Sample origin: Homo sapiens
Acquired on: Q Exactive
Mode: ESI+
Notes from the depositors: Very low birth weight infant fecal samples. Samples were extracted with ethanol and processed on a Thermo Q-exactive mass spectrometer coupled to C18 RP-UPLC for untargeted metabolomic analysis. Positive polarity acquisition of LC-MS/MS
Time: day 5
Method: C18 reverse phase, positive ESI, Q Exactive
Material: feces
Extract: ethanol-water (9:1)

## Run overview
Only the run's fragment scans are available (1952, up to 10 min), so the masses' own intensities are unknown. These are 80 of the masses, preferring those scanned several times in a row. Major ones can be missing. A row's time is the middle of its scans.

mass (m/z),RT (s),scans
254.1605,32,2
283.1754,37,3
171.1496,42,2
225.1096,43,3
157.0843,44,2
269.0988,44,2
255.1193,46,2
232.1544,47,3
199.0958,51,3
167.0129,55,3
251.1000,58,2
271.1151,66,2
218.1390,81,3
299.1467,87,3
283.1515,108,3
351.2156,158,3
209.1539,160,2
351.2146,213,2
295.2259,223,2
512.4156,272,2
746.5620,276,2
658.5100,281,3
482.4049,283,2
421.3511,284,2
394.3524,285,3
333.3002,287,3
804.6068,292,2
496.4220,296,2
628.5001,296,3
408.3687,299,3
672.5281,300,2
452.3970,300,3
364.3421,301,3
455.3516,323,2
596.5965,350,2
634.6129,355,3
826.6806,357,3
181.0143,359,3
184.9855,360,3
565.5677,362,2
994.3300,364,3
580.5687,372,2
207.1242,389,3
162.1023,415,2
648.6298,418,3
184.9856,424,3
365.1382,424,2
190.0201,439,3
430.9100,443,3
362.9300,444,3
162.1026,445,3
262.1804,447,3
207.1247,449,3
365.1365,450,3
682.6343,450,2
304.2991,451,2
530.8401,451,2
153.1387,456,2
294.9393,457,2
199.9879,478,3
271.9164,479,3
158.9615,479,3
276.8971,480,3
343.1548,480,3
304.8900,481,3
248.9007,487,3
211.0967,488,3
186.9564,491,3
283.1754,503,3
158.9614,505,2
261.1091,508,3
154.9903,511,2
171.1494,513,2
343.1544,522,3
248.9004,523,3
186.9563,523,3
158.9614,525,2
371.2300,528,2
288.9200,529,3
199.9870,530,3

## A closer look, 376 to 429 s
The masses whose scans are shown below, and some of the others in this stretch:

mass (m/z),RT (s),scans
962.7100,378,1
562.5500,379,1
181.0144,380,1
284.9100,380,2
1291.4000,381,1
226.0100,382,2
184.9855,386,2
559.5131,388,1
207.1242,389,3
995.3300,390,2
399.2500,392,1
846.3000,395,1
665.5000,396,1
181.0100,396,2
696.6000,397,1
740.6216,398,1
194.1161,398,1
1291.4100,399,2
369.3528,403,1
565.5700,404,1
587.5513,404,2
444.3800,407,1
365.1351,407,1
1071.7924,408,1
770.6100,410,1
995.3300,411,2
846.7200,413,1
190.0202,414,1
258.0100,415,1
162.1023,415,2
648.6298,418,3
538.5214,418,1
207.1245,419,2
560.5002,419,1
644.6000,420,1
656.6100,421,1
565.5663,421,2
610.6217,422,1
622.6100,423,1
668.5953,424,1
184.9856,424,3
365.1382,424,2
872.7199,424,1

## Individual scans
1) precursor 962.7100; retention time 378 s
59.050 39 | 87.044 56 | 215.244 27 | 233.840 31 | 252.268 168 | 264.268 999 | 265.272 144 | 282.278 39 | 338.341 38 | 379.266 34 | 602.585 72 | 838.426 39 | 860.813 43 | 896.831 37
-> Probably Hex2Cer 40:1;O3, C52H99NO14, as [M+H]+. (p = 0.85).
Assigned peaks: m/z 602.585 C40H76NO2+ | m/z 264.268 C18H34N+ | m/z 252.268 C17H34N+ | m/z 87.044 C4H7O2+

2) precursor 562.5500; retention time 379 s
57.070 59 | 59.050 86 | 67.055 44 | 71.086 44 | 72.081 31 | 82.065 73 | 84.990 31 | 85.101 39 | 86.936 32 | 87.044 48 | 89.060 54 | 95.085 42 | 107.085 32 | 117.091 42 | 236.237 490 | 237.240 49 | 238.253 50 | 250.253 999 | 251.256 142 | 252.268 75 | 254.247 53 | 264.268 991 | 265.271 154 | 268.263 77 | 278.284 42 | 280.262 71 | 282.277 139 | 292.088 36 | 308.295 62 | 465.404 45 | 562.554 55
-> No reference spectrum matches. No confident formula. Small ions: 89.060 C4H9O2+, 82.065 C5H8N+, 59.050 C3H7O+, 57.070 C4H9+.

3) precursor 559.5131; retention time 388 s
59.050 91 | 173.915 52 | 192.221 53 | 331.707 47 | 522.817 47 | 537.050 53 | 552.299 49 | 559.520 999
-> Composition C34H68N2NaO2+; not identified further. This ion alone may not settle the call.

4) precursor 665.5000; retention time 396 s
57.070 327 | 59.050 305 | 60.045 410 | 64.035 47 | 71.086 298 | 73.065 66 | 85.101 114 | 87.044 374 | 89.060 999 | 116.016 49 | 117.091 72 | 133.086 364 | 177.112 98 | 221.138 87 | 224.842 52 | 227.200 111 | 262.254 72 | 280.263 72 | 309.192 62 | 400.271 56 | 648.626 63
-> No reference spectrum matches. No confident formula. Small ions: 89.060 C4H9O2+, 87.044 C4H7O2+, 85.101 C6H13+, 71.086 C5H11+, 60.045 C2H6NO+, 59.050 C3H7O+, 57.070 C4H9+. Possible markers: 89.060 (polyethylene glycol unit).

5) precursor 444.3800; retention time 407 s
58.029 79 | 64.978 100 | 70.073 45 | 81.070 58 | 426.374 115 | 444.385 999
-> Best ion formula, uncertain: C29H50NO2+. A better scan would help confirm this. (p = 0.75).
Assigned peaks: m/z 444.385 precursor | m/z 426.374 C29H48NO+ (loss of H2O) | m/z 81.070 C6H9+ | m/z 58.029 C2H4NO+

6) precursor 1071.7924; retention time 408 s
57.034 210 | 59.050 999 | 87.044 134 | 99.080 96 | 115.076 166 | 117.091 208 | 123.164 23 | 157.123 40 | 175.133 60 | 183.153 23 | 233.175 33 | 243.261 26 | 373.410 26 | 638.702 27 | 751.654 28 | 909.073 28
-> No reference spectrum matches. No confident formula. Small ions: 87.044 C4H7O2+, 59.050 C3H7O+, 57.034 C3H5O+.

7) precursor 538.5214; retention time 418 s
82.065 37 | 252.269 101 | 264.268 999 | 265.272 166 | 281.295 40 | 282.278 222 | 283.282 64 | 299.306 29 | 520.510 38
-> Cer 18:1;O2/16:0, C34H67NO3, [M+H]+; ceramide by its class-specific fragments.
Assigned peaks: m/z 282.278 C18H36NO+ | m/z 264.268 C18H34N+ | m/z 252.269 C17H34N+

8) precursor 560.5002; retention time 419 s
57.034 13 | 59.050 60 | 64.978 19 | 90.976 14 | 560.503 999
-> Appears at about the same time as scan 7, and the two masses fit one molecule, C34H67NO3, as [M+H]+ there and [M+Na]+ here. Probably Cer 34:1;O2, C34H67NO3, as [M+Na]+. This ion alone may not settle the call. (p = 0.73).
Assigned peaks: m/z 560.503 precursor | m/z 59.050 C3H7O+ | m/z 57.034 C3H5O+

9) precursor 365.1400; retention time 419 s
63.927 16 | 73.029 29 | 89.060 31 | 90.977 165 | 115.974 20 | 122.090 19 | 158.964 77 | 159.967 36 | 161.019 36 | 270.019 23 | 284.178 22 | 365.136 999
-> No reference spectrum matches. No confident formula. Small ions: 89.060 C4H9O2+, 73.029 C3H5O2+. Possible markers: 89.060 (polyethylene glycol unit).

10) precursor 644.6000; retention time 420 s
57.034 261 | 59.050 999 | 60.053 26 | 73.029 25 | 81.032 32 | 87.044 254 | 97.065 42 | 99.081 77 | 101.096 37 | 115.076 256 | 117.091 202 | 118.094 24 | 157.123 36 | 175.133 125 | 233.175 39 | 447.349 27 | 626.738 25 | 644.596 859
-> Tentatively the lipid Cer 40:1;O2 (C40H79NO3, [M+Na]+). This ion alone may not settle the call. (p = 0.61).
Assigned peaks: m/z 644.596 precursor | m/z 175.133 C9H19O3+ | m/z 117.091 C6H13O2+ | m/z 115.076 C6H11O2+ | m/z 99.081 C6H11O+ | m/z 97.065 C6H9O+ | m/z 87.044 C4H7O2+ | m/z 59.050 C3H7O+ | m/z 57.034 C3H5O+

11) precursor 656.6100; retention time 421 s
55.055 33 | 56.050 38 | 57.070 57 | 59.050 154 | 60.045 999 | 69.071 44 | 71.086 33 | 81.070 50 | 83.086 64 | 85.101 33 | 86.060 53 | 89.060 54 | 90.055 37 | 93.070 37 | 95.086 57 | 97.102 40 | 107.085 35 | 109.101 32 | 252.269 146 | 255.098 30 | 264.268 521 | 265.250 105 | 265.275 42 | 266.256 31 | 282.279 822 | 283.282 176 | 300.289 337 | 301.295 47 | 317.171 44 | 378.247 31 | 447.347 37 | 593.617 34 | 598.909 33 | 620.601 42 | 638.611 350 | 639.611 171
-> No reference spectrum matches. Ranked ion formulas (unconfirmed): C42H78N3O2+, score 0.17. Small ions: 95.086 C7H11+, 89.060 C4H9O2+, 86.060 C4H8NO+, 83.086 C6H11+, 60.045 C2H6NO+, 59.050 C3H7O+, 57.070 C4H9+.

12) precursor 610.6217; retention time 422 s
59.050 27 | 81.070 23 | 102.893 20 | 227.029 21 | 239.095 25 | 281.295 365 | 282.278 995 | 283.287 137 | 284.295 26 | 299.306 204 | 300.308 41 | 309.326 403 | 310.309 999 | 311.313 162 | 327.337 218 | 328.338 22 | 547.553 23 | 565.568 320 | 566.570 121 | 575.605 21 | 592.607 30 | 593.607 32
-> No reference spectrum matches. Ranked ion formulas (unconfirmed): C38H80N3O2+, score 0.68. Top candidate: [M+H]+ of C38H79N3O2. Under C38H80N3O2+: assigned product ions: 565.568 C36H73N2O2+, 327.337 C20H43N2O+, 310.309 C20H40NO+, 309.326 C20H41N2+, 299.306 C18H39N2O+, 282.278 C18H36NO+, 281.295 C18H37N2+.

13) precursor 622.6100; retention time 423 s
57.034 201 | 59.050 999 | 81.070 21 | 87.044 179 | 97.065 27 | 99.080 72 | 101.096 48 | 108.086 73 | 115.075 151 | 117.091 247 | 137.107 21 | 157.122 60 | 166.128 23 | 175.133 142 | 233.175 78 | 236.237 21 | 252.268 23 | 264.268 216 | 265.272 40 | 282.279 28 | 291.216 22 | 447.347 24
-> C40H80NO3+; most likely C40H79NO3 as [M+H]+. No structure assigned. A better scan would help confirm this. (p = 0.78).
Assigned peaks: m/z 264.268 C18H34N+ | m/z 175.133 C9H19O3+ | m/z 157.122 C9H17O2+ | m/z 117.091 C6H13O2+ | m/z 115.075 C6H11O2+ | m/z 101.096 C6H13O+ | m/z 99.080 C6H11O+ | m/z 87.044 C4H7O2+ | m/z 59.050 C3H7O+ | m/z 57.034 C3H5O+

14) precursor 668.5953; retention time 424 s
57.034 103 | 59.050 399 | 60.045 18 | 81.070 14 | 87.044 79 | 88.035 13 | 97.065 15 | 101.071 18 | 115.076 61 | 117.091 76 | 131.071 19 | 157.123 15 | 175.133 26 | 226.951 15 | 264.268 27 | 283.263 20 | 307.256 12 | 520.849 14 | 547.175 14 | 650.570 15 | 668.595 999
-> Probably Cer 42:3;O2, C42H79NO3, as [M+Na]+. This ion alone may not settle the call. (p = 0.87).
Assigned peaks: m/z 668.595 precursor | m/z 283.263 C18H35O2+ | m/z 175.133 C9H19O3+ | m/z 131.071 C6H11O3+ | m/z 117.091 C6H13O2+ | m/z 115.076 C6H11O2+ | m/z 87.044 C4H7O2+ | m/z 60.045 C2H6NO+ | m/z 59.050 C3H7O+ | m/z 57.034 C3H5O+

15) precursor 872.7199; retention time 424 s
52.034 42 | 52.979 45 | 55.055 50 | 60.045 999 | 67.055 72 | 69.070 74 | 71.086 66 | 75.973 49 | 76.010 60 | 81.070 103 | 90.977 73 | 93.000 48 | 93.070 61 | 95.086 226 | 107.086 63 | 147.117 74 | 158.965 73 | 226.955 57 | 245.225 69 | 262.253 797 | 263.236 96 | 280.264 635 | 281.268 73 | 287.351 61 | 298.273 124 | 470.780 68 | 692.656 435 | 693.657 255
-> Probably HexCer 44:1;O4, C50H97NO10, as [M+H]+. (p = 0.82).
Assigned peaks: m/z 693.657 C48H85O2+ | m/z 692.656 C44H86NO4+ | m/z 298.273 C18H36NO2+ | m/z 280.264 C18H34NO+ | m/z 263.236 C18H31O+ | m/z 262.253 C18H32N+ | m/z 245.225 C18H29+ | m/z 147.117 C11H15+ | m/z 107.086 C8H11+ | m/z 95.086 C7H11+ | m/z 93.070 C7H9+ | m/z 81.070 C6H9+ | m/z 71.086 C5H11+ | m/z 69.070 C5H9+ | m/z 67.055 C5H7+ | m/z 60.045 C2H6NO+ | m/z 55.055 C4H7+

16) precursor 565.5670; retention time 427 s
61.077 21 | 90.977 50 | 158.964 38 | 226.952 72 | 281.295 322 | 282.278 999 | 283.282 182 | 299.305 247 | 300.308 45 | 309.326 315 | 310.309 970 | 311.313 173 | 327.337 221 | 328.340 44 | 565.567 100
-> Likely N-[2-(hexadecanoylamino)ethyl]octadecanamide, CCCCCCCCCCCCCCCCCC(=O)NCCNC(=O)CCCCCCCCCCCCCCC or a close isomer (C36H72N2O2, [M+H]+). (p = 0.73). Class: Fatty Acyls.
Assigned peaks: m/z 565.567 precursor | m/z 327.337 C20H43N2O+ | m/z 310.309 C20H40NO+ | m/z 309.326 C20H41N2+ | m/z 299.305 C18H39N2O+ | m/z 282.278 C18H36NO+ | m/z 281.295 C18H37N2+

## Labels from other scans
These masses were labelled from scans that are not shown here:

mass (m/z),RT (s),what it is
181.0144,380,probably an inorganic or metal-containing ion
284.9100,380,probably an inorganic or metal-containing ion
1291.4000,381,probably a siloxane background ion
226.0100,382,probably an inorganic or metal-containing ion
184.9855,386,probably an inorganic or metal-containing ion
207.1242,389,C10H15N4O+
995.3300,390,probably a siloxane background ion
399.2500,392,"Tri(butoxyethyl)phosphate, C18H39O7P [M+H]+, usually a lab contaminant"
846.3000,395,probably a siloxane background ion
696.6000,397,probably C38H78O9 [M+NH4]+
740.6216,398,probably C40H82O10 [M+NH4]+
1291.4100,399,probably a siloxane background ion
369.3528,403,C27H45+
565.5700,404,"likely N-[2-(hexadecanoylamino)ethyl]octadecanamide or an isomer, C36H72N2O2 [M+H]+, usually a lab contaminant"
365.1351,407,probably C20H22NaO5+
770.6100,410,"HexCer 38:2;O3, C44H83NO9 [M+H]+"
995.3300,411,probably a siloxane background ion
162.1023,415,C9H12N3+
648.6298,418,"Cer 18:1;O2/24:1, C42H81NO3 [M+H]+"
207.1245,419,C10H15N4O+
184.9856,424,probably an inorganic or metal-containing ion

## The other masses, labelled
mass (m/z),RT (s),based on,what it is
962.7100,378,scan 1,"likely Hex2Cer 40:1;O3, C52H99NO14 [M+H]+"
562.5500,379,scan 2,not assigned
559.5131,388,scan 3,probably C34H68N2NaO2+
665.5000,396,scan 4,not assigned
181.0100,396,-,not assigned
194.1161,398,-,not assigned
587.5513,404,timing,"probably [M+Na]+ of the molecule that gives 565.5700 (likely N-[2-(hexadecanoylamino)ethyl]octadecanamide or an isomer), usually a lab contaminant"
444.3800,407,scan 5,tentatively C29H50NO2+
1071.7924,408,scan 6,not assigned
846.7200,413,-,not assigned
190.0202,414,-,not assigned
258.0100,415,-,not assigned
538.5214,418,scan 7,"Cer 18:1;O2/16:0, C34H67NO3 [M+H]+"
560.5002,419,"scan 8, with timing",probably [M+Na]+ of the molecule that gives 538.5214 (Cer 18:1;O2/16:0)
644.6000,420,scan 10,"tentatively Cer 40:1;O2, C40H79NO3 [M+Na]+"
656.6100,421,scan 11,not assigned
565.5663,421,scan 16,"likely N-[2-(hexadecanoylamino)ethyl]octadecanamide or an isomer, C36H72N2O2 [M+H]+, usually a lab contaminant"
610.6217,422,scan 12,not assigned
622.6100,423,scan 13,probably C40H79NO3 [M+H]+
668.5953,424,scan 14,"likely Cer 42:3;O2, C42H79NO3 [M+Na]+"
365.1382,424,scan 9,not assigned
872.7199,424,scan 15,"likely HexCer 44:1;O4, C50H97NO10 [M+H]+"

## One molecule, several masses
- At 404 s, 2 masses probably come from one molecule, likely N-[2-(hexadecanoylamino)ethyl]octadecanamide or an isomer (C36H72N2O2), usually a lab contaminant: 565.5700 [M+H]+ and 587.5513 [M+Na]+.
- At 418 s, 2 masses probably come from one molecule, Cer 18:1;O2/16:0 (C34H67NO3): 538.5214 [M+H]+ and 560.5002 [M+Na]+.